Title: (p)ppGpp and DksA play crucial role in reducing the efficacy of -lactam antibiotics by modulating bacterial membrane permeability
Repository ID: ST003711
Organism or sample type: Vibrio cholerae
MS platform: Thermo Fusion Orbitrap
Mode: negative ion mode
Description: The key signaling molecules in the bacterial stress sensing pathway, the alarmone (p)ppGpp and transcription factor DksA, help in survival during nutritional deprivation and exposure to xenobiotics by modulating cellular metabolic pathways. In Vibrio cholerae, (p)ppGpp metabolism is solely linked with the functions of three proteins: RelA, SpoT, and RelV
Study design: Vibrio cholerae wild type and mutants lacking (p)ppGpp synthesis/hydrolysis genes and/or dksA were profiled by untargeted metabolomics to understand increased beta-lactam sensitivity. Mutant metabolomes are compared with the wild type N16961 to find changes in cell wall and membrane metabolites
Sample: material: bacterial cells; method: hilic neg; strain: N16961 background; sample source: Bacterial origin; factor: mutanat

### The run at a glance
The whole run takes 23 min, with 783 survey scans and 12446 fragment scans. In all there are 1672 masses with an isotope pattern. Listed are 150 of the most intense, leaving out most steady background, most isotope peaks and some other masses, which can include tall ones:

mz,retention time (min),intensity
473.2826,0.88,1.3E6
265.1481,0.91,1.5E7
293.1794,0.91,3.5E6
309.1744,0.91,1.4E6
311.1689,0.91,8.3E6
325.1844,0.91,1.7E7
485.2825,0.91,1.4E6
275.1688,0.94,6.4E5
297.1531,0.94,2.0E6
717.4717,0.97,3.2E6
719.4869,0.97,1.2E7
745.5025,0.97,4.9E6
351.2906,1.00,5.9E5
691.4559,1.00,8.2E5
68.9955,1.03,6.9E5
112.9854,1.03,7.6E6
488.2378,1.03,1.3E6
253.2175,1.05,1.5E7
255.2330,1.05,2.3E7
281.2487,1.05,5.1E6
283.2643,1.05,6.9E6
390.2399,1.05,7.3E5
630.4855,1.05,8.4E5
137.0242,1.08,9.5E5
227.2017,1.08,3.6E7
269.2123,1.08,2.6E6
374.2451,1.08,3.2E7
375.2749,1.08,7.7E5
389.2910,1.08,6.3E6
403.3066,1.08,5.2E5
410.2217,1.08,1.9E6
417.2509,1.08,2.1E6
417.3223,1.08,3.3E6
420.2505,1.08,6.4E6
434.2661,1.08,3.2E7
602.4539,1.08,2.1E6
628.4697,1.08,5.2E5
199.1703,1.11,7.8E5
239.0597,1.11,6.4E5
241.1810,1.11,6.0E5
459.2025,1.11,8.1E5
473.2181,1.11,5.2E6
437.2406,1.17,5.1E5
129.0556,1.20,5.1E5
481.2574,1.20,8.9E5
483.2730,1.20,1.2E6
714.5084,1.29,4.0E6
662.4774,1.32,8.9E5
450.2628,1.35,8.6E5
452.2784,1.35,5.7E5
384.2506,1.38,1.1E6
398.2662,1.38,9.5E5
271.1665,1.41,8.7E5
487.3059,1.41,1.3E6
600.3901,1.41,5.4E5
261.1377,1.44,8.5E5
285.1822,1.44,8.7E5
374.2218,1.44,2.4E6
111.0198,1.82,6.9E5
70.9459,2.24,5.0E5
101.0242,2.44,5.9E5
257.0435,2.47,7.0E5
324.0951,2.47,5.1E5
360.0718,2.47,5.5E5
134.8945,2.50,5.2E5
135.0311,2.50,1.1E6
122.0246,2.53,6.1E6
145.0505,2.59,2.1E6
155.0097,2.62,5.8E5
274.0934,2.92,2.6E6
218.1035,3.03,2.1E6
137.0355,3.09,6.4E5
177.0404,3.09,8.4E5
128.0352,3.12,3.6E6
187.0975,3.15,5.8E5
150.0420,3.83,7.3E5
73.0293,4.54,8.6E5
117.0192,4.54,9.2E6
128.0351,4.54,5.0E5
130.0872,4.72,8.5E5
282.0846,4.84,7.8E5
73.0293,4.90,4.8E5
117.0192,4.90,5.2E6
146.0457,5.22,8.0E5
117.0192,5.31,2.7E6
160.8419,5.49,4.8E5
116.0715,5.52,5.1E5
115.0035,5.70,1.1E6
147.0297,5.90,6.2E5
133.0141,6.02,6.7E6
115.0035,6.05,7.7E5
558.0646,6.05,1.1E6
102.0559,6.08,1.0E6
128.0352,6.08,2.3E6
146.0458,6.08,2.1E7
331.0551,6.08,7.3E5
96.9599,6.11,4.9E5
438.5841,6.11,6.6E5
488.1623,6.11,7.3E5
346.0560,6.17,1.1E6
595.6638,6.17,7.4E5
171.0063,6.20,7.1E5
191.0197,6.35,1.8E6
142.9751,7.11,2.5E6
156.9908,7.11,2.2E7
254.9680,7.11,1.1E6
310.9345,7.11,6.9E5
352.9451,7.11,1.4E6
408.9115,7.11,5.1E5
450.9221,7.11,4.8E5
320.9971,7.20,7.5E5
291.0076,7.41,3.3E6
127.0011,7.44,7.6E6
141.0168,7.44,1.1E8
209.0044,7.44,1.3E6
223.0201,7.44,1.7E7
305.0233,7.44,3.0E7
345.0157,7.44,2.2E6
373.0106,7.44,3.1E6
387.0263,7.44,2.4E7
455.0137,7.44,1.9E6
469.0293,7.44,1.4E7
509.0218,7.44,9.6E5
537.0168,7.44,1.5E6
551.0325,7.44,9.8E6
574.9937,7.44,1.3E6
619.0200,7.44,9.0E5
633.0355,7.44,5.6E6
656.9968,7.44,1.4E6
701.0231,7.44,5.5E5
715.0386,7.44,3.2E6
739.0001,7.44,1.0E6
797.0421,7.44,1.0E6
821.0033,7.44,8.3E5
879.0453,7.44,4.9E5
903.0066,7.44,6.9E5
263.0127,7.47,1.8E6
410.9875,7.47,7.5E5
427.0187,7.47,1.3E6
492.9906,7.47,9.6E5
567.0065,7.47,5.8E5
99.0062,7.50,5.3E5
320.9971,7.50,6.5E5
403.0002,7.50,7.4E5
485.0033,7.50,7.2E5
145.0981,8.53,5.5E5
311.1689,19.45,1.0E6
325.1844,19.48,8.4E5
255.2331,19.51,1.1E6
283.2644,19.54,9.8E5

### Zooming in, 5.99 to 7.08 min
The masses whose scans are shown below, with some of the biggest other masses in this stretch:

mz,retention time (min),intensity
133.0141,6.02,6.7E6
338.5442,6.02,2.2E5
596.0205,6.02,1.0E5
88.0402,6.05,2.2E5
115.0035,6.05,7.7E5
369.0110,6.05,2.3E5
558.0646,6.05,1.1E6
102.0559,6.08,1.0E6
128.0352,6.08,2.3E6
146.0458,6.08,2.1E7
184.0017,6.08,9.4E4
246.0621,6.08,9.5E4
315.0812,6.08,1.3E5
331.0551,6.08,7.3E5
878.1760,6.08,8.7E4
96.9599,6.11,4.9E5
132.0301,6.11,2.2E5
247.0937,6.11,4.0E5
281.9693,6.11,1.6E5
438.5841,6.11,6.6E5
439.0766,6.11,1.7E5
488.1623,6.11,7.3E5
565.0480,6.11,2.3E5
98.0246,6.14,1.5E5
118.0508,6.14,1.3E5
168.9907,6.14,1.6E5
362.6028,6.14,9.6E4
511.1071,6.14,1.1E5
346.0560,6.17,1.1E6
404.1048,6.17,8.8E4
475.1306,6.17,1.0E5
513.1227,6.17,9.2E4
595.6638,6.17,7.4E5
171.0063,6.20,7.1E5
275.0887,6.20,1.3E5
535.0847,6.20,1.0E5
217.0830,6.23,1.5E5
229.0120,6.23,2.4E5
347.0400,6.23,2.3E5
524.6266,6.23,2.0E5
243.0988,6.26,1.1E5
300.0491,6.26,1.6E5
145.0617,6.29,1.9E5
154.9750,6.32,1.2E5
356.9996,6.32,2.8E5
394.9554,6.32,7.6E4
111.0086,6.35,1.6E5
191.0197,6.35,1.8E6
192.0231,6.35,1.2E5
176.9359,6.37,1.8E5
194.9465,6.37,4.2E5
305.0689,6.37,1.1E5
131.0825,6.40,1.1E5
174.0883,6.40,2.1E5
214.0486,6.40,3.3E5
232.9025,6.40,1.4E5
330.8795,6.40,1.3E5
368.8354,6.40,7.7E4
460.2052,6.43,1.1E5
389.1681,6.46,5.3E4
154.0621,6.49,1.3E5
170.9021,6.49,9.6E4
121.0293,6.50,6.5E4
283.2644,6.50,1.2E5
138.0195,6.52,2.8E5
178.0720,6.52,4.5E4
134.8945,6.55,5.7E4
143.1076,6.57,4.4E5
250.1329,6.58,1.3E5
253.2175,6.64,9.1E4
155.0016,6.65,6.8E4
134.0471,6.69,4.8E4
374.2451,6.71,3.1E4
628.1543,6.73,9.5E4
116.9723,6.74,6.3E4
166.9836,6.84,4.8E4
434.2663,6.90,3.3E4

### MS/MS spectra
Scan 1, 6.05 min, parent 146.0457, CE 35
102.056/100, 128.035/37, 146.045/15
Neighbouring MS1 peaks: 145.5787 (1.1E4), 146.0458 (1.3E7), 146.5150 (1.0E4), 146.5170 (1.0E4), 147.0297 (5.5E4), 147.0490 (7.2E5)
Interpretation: Composition C5H8NO4-; not identified further.
Fragment ions: m/z 102.056 C4H8NO2- | m/z 128.035 C5H6NO3- | m/z 146.045 precursor

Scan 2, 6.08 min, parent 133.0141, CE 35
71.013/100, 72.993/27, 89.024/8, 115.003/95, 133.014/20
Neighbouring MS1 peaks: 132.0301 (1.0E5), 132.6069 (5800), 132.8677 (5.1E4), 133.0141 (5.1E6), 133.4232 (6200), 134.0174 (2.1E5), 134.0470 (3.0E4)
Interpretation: Composition C4H5O5-; not identified further. Likely class: Hydroxy acids and derivatives.
Fragment ions: m/z 71.013 C3H3O2- | m/z 72.993 C2HO3- | m/z 89.024 C3H5O3- | m/z 115.003 C4H3O4- | m/z 133.014 precursor

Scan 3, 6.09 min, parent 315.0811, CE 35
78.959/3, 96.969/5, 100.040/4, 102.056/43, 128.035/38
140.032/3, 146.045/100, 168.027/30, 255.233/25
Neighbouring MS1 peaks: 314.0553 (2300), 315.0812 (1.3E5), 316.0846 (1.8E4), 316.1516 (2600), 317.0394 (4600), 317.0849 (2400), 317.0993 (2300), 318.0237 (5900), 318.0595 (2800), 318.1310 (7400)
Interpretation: Composition C10H16N2NaO8-; not identified further. Another ion of the same compound would help confirm this.
Fragment ions: m/z 102.056 C4H8NO2- | m/z 128.035 C5H6NO3- | m/z 146.045 C5H8NO4- | m/z 168.027 C5H7NNaO4-

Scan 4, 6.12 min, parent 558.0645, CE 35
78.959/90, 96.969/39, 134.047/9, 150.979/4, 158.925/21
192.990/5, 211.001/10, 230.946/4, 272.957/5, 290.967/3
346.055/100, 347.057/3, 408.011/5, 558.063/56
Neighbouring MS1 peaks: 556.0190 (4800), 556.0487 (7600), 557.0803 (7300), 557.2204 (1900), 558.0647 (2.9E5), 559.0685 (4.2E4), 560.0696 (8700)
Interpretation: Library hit: Adenosine 5'-diphosphoribose; C15H23N5O14P2; [M-H]-; Nc1ncnc2c1ncn2C1OC(COP(=O)(O)OP(=O)(O)OCC2OC(O)C(O)C2O)C(O)C1O. The spectrum does not separate it from Nc1ncnc2c1ncn2C1OC(COP(=O)(O)OP(=O)(O)OCC(O)C(O)C(O)C=O)C(O)C1O.
Fragment ions: m/z 78.959 O3P- | m/z 96.969 H2O4P- | m/z 134.047 C5H4N5- | m/z 150.979 C3H4O5P- | m/z 192.990 C5H6O6P- | m/z 211.001 C5H8O7P- | m/z 230.946 C3H5O8P2- | m/z 346.055 C10H13N5O7P- | m/z 408.011 C10H12N5O9P2- | m/z 558.063 precursor

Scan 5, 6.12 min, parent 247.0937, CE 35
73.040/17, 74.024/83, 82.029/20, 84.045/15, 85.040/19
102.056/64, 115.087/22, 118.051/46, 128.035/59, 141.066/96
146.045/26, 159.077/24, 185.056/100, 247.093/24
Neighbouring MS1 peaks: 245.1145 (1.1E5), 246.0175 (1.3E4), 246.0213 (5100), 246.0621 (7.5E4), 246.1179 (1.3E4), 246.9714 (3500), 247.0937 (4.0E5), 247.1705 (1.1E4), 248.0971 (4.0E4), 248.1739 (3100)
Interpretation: Ion C9H15N2O6-, likely [M-H]- of C9H16N2O6; structure open.
Fragment ions: m/z 73.040 C2H5N2O- | m/z 74.024 C2H4NO2- | m/z 82.029 C4H4NO- | m/z 84.045 C4H6NO- | m/z 85.040 C3H5N2O- | m/z 102.056 C4H8NO2- | m/z 115.087 C5H11N2O- | m/z 118.051 C4H8NO3- | m/z 128.035 C5H6NO3- | m/z 141.066 C6H9N2O2- | m/z 146.045 C5H8NO4- | m/z 159.077 C6H11N2O3- | m/z 185.056 C7H9N2O4- | m/z 247.093 precursor
Structure candidates for C9H16N2O6 [M-H]-, most likely first: Thr-Glu, CC(O)C(N)C(=O)NC(CCC(=O)O)C(=O)O, p=18% | Glu-Thr, CC(O)C(NC(=O)C(N)CCC(=O)O)C(=O)O, p=12% | none of these, p=70%

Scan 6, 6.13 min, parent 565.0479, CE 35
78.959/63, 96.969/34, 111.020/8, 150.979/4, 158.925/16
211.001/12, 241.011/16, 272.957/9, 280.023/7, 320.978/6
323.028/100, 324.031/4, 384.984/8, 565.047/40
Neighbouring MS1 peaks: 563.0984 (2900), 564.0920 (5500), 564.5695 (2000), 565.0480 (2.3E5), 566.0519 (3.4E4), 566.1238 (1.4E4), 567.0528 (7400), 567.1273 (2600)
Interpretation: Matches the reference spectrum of Uridine diphosphate glucose. Formula C15H24N2O17P2, ion [M-H]-, structure O=c1nc(O)ccn1C1OC(COP(=O)(O)OP(=O)(O)OC2OC(CO)C(O)C(O)C2O)C(O)C1O. A positional isomer or stereoisomer could give the same spectrum.
Fragment ions: m/z 78.959 O3P- | m/z 96.969 H2O4P- | m/z 111.020 C4H3N2O2- | m/z 150.979 C3H4O5P- | m/z 211.001 C5H8O7P- | m/z 241.011 C6H10O8P- | m/z 280.023 C8H11NO8P- | m/z 320.978 C6H11O11P2- | m/z 323.028 C9H12N2O9P- | m/z 565.047 precursor

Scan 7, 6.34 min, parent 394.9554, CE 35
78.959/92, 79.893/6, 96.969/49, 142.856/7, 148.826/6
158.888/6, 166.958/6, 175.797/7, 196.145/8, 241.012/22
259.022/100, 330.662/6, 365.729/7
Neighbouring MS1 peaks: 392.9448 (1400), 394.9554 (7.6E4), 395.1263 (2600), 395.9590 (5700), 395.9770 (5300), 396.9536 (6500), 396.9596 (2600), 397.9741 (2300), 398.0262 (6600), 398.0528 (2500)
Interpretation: Likely inorganic or metal-containing ion. A better scan would help confirm this.

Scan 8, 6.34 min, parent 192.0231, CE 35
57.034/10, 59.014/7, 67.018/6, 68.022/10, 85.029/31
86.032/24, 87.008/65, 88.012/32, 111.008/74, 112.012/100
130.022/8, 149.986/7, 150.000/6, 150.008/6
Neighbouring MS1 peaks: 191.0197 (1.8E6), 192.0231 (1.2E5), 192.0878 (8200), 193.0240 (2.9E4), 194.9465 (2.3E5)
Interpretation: Composition C6H7O7-; not identified further. Likely class: Carboxylic acids and derivatives. What was isolated is the M+1 isotope of that ion.

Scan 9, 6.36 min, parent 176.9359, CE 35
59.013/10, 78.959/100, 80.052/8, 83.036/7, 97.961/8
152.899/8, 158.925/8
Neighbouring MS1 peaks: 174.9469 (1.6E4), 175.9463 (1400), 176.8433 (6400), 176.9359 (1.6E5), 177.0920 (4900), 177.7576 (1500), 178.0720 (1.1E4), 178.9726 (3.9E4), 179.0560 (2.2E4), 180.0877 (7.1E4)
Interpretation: Losses from the precursor: H3PO4 to 78.959.

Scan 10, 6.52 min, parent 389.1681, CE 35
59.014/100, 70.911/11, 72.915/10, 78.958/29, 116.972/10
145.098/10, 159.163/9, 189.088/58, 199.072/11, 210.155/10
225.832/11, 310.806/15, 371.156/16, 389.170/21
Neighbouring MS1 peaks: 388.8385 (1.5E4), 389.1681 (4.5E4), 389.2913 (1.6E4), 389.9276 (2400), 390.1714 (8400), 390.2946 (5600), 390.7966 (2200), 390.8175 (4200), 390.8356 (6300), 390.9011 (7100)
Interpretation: Ion C15H25N4O8-, likely [M-H]- of C15H26N4O8; structure open. A better scan would help confirm this.
Fragment ions: m/z 59.014 C2H3O2- | m/z 145.098 C6H13N2O2- | m/z 189.088 C7H13N2O4- | m/z 199.072 C8H11N2O4- | m/z 371.156 C15H23N4O7- | m/z 389.170 precursor
Structure candidates for C15H26N4O8 [M-H]-, most likely first: alanyl-gamma-glutamyl-meso-diaminopimelic acid, CC(N)C(=O)NC(CCC(=O)NC(CCCC(N)C(=O)O)C(=O)O)C(=O)O, p=40% | CC(N)C(=O)NC(CCC(=O)O)C(=O)NC(CCCC(N)C(=O)O)C(=O)O, p=16% | none of these, p=44%

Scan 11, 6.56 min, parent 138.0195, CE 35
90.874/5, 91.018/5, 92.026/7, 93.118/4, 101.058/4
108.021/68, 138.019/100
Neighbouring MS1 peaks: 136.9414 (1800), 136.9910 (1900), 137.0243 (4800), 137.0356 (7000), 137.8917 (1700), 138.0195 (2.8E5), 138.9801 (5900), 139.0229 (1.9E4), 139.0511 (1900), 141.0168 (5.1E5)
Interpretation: Ion C6H4NO3-, likely [M-H]- of C6H5NO3; structure open.

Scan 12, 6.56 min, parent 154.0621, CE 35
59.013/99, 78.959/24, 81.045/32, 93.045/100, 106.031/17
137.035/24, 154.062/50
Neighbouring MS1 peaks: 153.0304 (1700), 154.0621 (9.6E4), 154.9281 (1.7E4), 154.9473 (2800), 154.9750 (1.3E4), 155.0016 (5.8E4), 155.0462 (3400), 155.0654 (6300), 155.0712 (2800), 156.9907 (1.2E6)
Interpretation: [M-H]- of C6H9N3O2; best candidate, uncertain: histidine, NC(Cc1c[nH]cn1)C(=O)O.
Fragment ions: m/z 59.013 C2H3O2- | m/z 81.045 C4H5N2- | m/z 93.045 C5H5N2- | m/z 137.035 C6H5N2O2- | m/z 154.062 precursor
Structure candidates for C6H9N3O2 [M-H]-, most likely first: histidine, NC(Cc1c[nH]cn1)C(=O)O, p=70% | NC(Cc1cn2n1C2)C(=O)O, p=9% | 2-amino-3-(4H-pyrazol-3-yl)propanoic acid, NC(CC1=NN=CC1)C(=O)O, p=3% | none of these, p=18%

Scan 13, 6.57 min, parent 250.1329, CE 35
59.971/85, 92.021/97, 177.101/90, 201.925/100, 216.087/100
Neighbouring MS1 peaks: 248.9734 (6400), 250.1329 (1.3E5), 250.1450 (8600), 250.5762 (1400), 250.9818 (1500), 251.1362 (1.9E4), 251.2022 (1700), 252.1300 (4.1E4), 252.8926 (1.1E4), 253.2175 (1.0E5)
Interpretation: Best ion formula, uncertain: C10H21ClN3O2-. Another ion of the same compound would help confirm this. Some main peaks are unassigned, so the spectrum may be mixed.

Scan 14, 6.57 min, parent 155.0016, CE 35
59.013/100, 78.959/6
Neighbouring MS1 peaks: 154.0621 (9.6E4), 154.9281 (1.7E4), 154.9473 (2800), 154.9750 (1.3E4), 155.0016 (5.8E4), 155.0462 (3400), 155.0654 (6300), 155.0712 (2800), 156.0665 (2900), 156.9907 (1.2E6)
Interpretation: Best ion formula, uncertain: C3H7O5S-. The call may need more than this one scan.
Fragment ions: m/z 59.013 C2H3O2-
Structure candidates for C3H8O5S [M-H]-, most likely first: LLQ, O=S(=O)(O)CC(O)CO, p=45% | 2,2-dihydroxypropane-1-sulfonic acid, CC(O)(O)CS(=O)(=O)O, p=3% | none of these, p=52%

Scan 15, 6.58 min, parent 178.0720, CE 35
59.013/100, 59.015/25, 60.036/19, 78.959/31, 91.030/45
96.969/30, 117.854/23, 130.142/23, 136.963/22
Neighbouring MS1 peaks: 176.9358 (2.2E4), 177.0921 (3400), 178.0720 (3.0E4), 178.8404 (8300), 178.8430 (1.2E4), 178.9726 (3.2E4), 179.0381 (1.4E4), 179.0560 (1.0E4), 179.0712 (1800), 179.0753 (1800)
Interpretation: Ion C6H12NO5-, likely [M-H]- of C6H13NO5; structure open. Some main peaks are unassigned, so the spectrum may be mixed.

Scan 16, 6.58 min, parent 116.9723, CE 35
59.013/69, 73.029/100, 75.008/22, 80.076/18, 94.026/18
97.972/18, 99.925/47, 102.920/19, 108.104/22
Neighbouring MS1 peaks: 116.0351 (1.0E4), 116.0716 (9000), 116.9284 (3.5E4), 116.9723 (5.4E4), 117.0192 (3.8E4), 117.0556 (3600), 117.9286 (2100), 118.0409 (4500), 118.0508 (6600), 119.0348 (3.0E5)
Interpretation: Unknown. The spectrum may be mixed.

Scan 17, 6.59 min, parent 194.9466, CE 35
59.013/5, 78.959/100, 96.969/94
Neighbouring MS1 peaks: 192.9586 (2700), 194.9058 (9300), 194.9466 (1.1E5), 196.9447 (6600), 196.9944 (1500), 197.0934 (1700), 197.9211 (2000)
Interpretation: Reads as salt cluster ion (C2H5O6PK-).

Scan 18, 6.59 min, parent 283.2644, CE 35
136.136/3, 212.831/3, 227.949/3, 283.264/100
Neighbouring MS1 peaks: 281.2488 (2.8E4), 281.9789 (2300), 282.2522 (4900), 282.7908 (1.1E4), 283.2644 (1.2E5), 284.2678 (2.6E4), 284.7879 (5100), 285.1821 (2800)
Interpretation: Best ion formula, uncertain: C18H35O2-.

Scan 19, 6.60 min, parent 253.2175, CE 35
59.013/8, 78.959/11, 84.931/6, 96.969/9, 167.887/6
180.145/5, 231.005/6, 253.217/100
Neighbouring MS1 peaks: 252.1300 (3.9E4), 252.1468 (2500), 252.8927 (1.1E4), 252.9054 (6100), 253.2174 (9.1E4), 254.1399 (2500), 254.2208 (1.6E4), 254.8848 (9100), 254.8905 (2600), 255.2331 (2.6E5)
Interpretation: Best ion formula, uncertain: C16H29O2-.

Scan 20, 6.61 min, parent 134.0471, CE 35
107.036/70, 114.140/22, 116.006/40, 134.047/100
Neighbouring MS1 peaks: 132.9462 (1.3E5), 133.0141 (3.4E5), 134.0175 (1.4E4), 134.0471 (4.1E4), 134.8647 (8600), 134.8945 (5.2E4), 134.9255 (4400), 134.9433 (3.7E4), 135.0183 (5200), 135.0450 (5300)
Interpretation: Composition C5H4N5-; not identified further. A better scan would help confirm this.
Fragment ions: m/z 107.036 C4H3N4- | m/z 134.047 precursor

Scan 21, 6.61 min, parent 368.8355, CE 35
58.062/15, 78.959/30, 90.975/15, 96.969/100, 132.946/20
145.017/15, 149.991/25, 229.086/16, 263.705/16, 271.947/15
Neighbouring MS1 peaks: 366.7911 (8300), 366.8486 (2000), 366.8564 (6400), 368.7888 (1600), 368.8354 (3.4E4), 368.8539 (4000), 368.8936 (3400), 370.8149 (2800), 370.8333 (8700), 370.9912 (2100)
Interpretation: Likely inorganic or metal-containing ion.

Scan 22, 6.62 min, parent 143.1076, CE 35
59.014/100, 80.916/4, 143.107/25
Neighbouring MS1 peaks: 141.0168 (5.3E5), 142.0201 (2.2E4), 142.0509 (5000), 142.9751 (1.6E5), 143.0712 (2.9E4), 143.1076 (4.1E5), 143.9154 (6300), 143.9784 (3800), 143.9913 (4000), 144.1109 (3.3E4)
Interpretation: Ion C8H15O2-, likely [M-H]- of C8H16O2; structure open.
Fragment ions: m/z 59.014 C2H3O2- | m/z 143.107 precursor
Structure candidates for C8H16O2 [M-H]-, most likely first: octanoate, CCCCCCCC(=O)O, p=9% | Hexyl acetate, CCCCCCOC(C)=O, p=6% | 3,3-dimethylhexanoic acid, CCCC(C)(C)CC(=O)O, p=3% | oct-4-ene-1,2-diol, CCCC=CCC(O)CO, p=3% | 3,5-dimethylhexanoic acid, CC(C)CC(C)CC(=O)O, p=3% | none of these, p=76%

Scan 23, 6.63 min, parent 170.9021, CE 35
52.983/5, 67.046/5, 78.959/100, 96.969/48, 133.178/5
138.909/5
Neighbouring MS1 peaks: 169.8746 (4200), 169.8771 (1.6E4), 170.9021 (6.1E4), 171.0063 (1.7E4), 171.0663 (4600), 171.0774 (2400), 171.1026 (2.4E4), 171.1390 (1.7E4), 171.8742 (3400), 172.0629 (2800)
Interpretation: Likely inorganic or metal-containing ion. The spectrum may be mixed.

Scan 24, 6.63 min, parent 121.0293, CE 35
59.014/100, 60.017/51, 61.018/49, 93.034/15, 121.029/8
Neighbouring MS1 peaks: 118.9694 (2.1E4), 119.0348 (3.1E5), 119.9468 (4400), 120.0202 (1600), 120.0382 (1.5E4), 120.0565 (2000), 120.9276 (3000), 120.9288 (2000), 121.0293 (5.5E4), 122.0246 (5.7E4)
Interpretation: Ion C7H5O2-, likely [M-H]- of C7H6O2; structure open.

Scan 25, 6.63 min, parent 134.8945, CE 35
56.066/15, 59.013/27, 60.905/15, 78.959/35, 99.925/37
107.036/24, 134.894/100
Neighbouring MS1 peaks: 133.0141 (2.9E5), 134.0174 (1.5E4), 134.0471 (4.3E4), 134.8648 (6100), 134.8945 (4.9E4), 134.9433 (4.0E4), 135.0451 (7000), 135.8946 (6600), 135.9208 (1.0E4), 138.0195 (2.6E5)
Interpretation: Likely inorganic or metal-containing ion. A better scan would help confirm this. The spectrum may be mixed.

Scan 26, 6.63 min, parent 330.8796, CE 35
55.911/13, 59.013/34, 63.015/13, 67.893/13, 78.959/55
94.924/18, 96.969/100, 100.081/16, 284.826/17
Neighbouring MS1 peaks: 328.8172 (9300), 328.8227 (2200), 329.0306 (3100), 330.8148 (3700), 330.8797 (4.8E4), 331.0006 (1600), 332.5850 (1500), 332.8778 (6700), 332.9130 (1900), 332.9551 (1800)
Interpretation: Likely inorganic or metal-containing ion.

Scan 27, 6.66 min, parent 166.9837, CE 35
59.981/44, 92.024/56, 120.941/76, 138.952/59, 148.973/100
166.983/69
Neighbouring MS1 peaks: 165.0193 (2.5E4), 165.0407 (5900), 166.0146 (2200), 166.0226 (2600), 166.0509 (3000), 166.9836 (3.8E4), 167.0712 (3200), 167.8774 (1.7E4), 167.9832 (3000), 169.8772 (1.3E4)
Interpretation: Likely inorganic or metal-containing ion.

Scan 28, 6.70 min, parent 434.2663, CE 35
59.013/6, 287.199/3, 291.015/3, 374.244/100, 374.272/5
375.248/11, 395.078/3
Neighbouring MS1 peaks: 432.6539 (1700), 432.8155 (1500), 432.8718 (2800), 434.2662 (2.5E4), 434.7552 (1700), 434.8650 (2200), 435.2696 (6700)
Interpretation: Losses from the precursor: C2H4O2 to 374.244. Candidate ion formulas, none certain: C23H36N3O5- 0.33.

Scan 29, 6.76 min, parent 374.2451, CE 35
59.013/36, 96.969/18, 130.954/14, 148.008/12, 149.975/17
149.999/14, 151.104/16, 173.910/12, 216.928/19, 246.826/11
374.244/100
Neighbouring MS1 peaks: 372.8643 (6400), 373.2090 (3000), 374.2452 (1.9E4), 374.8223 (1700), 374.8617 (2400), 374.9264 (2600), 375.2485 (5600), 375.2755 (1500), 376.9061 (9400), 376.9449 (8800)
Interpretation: Best ion formula, uncertain: C21H32N3O3-. Another ion of the same compound would help confirm this.

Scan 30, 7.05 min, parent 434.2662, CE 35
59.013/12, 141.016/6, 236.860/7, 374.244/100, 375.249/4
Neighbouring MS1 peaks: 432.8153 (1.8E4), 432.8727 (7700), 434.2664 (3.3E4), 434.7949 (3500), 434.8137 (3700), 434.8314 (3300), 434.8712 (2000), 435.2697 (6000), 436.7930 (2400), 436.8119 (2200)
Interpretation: Best ion formula, uncertain: C23H36N3O5-. The call may need more than this one scan.
Fragment ions: m/z 59.013 C2H3O2- | m/z 374.244 C21H32N3O3-
Structure candidates for C21H33N3O3 [M+CH3COO]-, most likely first: CC(C)(C)C(=O)Nc1cc(NC(=O)C(C)(C)C)cc(NC(=O)C(C)(C)C)c1, p=31% | none of these, p=69%

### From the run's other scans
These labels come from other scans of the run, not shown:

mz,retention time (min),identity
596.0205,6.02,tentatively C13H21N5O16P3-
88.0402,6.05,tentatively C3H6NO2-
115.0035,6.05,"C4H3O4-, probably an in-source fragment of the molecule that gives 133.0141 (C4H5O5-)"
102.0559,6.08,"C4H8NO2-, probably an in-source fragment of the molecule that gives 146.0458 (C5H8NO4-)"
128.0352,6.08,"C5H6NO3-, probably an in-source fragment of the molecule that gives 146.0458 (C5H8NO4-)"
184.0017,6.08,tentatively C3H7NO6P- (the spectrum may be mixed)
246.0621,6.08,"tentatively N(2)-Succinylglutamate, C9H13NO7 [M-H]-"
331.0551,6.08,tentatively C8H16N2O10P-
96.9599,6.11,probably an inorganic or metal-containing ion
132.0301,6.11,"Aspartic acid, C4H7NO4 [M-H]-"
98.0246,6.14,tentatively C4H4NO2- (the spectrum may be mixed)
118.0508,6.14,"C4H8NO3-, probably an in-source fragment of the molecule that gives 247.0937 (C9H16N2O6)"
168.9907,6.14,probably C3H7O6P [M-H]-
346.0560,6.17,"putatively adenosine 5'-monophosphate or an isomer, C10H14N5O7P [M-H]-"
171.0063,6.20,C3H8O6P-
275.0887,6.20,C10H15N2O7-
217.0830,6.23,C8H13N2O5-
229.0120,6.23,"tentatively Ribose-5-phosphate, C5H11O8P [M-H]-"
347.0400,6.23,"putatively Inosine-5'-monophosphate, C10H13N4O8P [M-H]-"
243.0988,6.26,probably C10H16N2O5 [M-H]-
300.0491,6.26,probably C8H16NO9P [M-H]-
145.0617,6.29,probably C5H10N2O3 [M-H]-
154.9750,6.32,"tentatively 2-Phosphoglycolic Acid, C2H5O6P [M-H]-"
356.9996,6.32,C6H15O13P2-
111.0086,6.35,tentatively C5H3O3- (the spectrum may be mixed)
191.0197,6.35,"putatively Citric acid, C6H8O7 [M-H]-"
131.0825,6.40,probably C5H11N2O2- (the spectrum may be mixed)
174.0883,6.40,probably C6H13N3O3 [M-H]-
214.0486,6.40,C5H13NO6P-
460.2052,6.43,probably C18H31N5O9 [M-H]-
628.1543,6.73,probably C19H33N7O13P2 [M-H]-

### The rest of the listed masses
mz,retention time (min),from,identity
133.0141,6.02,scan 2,C4H5O5-
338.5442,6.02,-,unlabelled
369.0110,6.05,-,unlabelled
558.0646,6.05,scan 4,"putatively Adenosine 5'-diphosphoribose or an isomer, C15H23N5O14P2 [M-H]-"
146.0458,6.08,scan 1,C5H8NO4-
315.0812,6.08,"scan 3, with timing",probably [M-H+HCOONa]- of the molecule that gives 247.0937 (C9H16N2O6)
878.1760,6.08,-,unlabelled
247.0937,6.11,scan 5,probably C9H16N2O6 [M-H]-
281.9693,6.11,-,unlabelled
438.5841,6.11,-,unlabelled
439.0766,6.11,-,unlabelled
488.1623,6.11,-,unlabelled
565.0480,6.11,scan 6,"putatively Uridine diphosphate glucose or an isomer, C15H24N2O17P2 [M-H]-"
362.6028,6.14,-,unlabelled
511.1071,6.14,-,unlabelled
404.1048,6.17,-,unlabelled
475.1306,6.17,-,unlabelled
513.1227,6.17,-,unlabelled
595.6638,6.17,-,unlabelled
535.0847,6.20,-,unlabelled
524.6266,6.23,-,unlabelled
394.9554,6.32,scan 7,probably an inorganic or metal-containing ion
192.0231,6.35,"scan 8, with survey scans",probably an isotope peak of 191.0197
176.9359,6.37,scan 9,unlabelled
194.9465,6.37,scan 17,probably a salt cluster ion
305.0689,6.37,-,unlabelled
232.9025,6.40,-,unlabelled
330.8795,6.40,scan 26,probably an inorganic or metal-containing ion
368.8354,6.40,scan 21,probably an inorganic or metal-containing ion
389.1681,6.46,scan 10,probably C15H26N4O8 [M-H]-
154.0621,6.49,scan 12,"tentatively histidine, C6H9N3O2 [M-H]-"
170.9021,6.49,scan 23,probably an inorganic or metal-containing ion
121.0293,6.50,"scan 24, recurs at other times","probably C7H6O2 [M-H]- (perhaps background, or a peak's tail)"
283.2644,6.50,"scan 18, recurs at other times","tentatively C18H35O2- (perhaps background, or a peak's tail)"
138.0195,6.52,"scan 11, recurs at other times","probably C6H5NO3 [M-H]- (perhaps background, or a peak's tail)"
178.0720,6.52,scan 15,probably C6H13NO5 [M-H]- (the spectrum may be mixed)
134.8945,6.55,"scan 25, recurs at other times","probably an inorganic or metal-containing ion (perhaps background, or a peak's tail)"
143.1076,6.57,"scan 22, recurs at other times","probably C8H16O2 [M-H]- (perhaps background, or a peak's tail)"
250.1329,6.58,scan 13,tentatively C10H21ClN3O2- (the spectrum may be mixed)
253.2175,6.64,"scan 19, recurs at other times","tentatively C16H29O2- (perhaps background, or a peak's tail)"
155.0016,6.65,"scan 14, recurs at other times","tentatively C3H7O5S- (perhaps background, or a peak's tail)"
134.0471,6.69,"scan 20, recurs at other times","probably C5H4N5- (perhaps background, or a peak's tail)"
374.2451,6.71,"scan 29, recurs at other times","tentatively C21H32N3O3- (perhaps background, or a peak's tail)"
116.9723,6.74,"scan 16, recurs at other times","unlabelled (perhaps background, or a peak's tail)"
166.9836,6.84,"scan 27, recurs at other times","probably an inorganic or metal-containing ion (perhaps background, or a peak's tail)"
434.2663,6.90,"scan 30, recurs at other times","tentatively C23H36N3O5- (perhaps background, or a peak's tail)"

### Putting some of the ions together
- At 6.11 min, 3 masses probably come from one molecule, C9H16N2O6: 247.0937 [M-H]-, 315.0812 [M-H+HCOONa]- and 118.0508 fragment.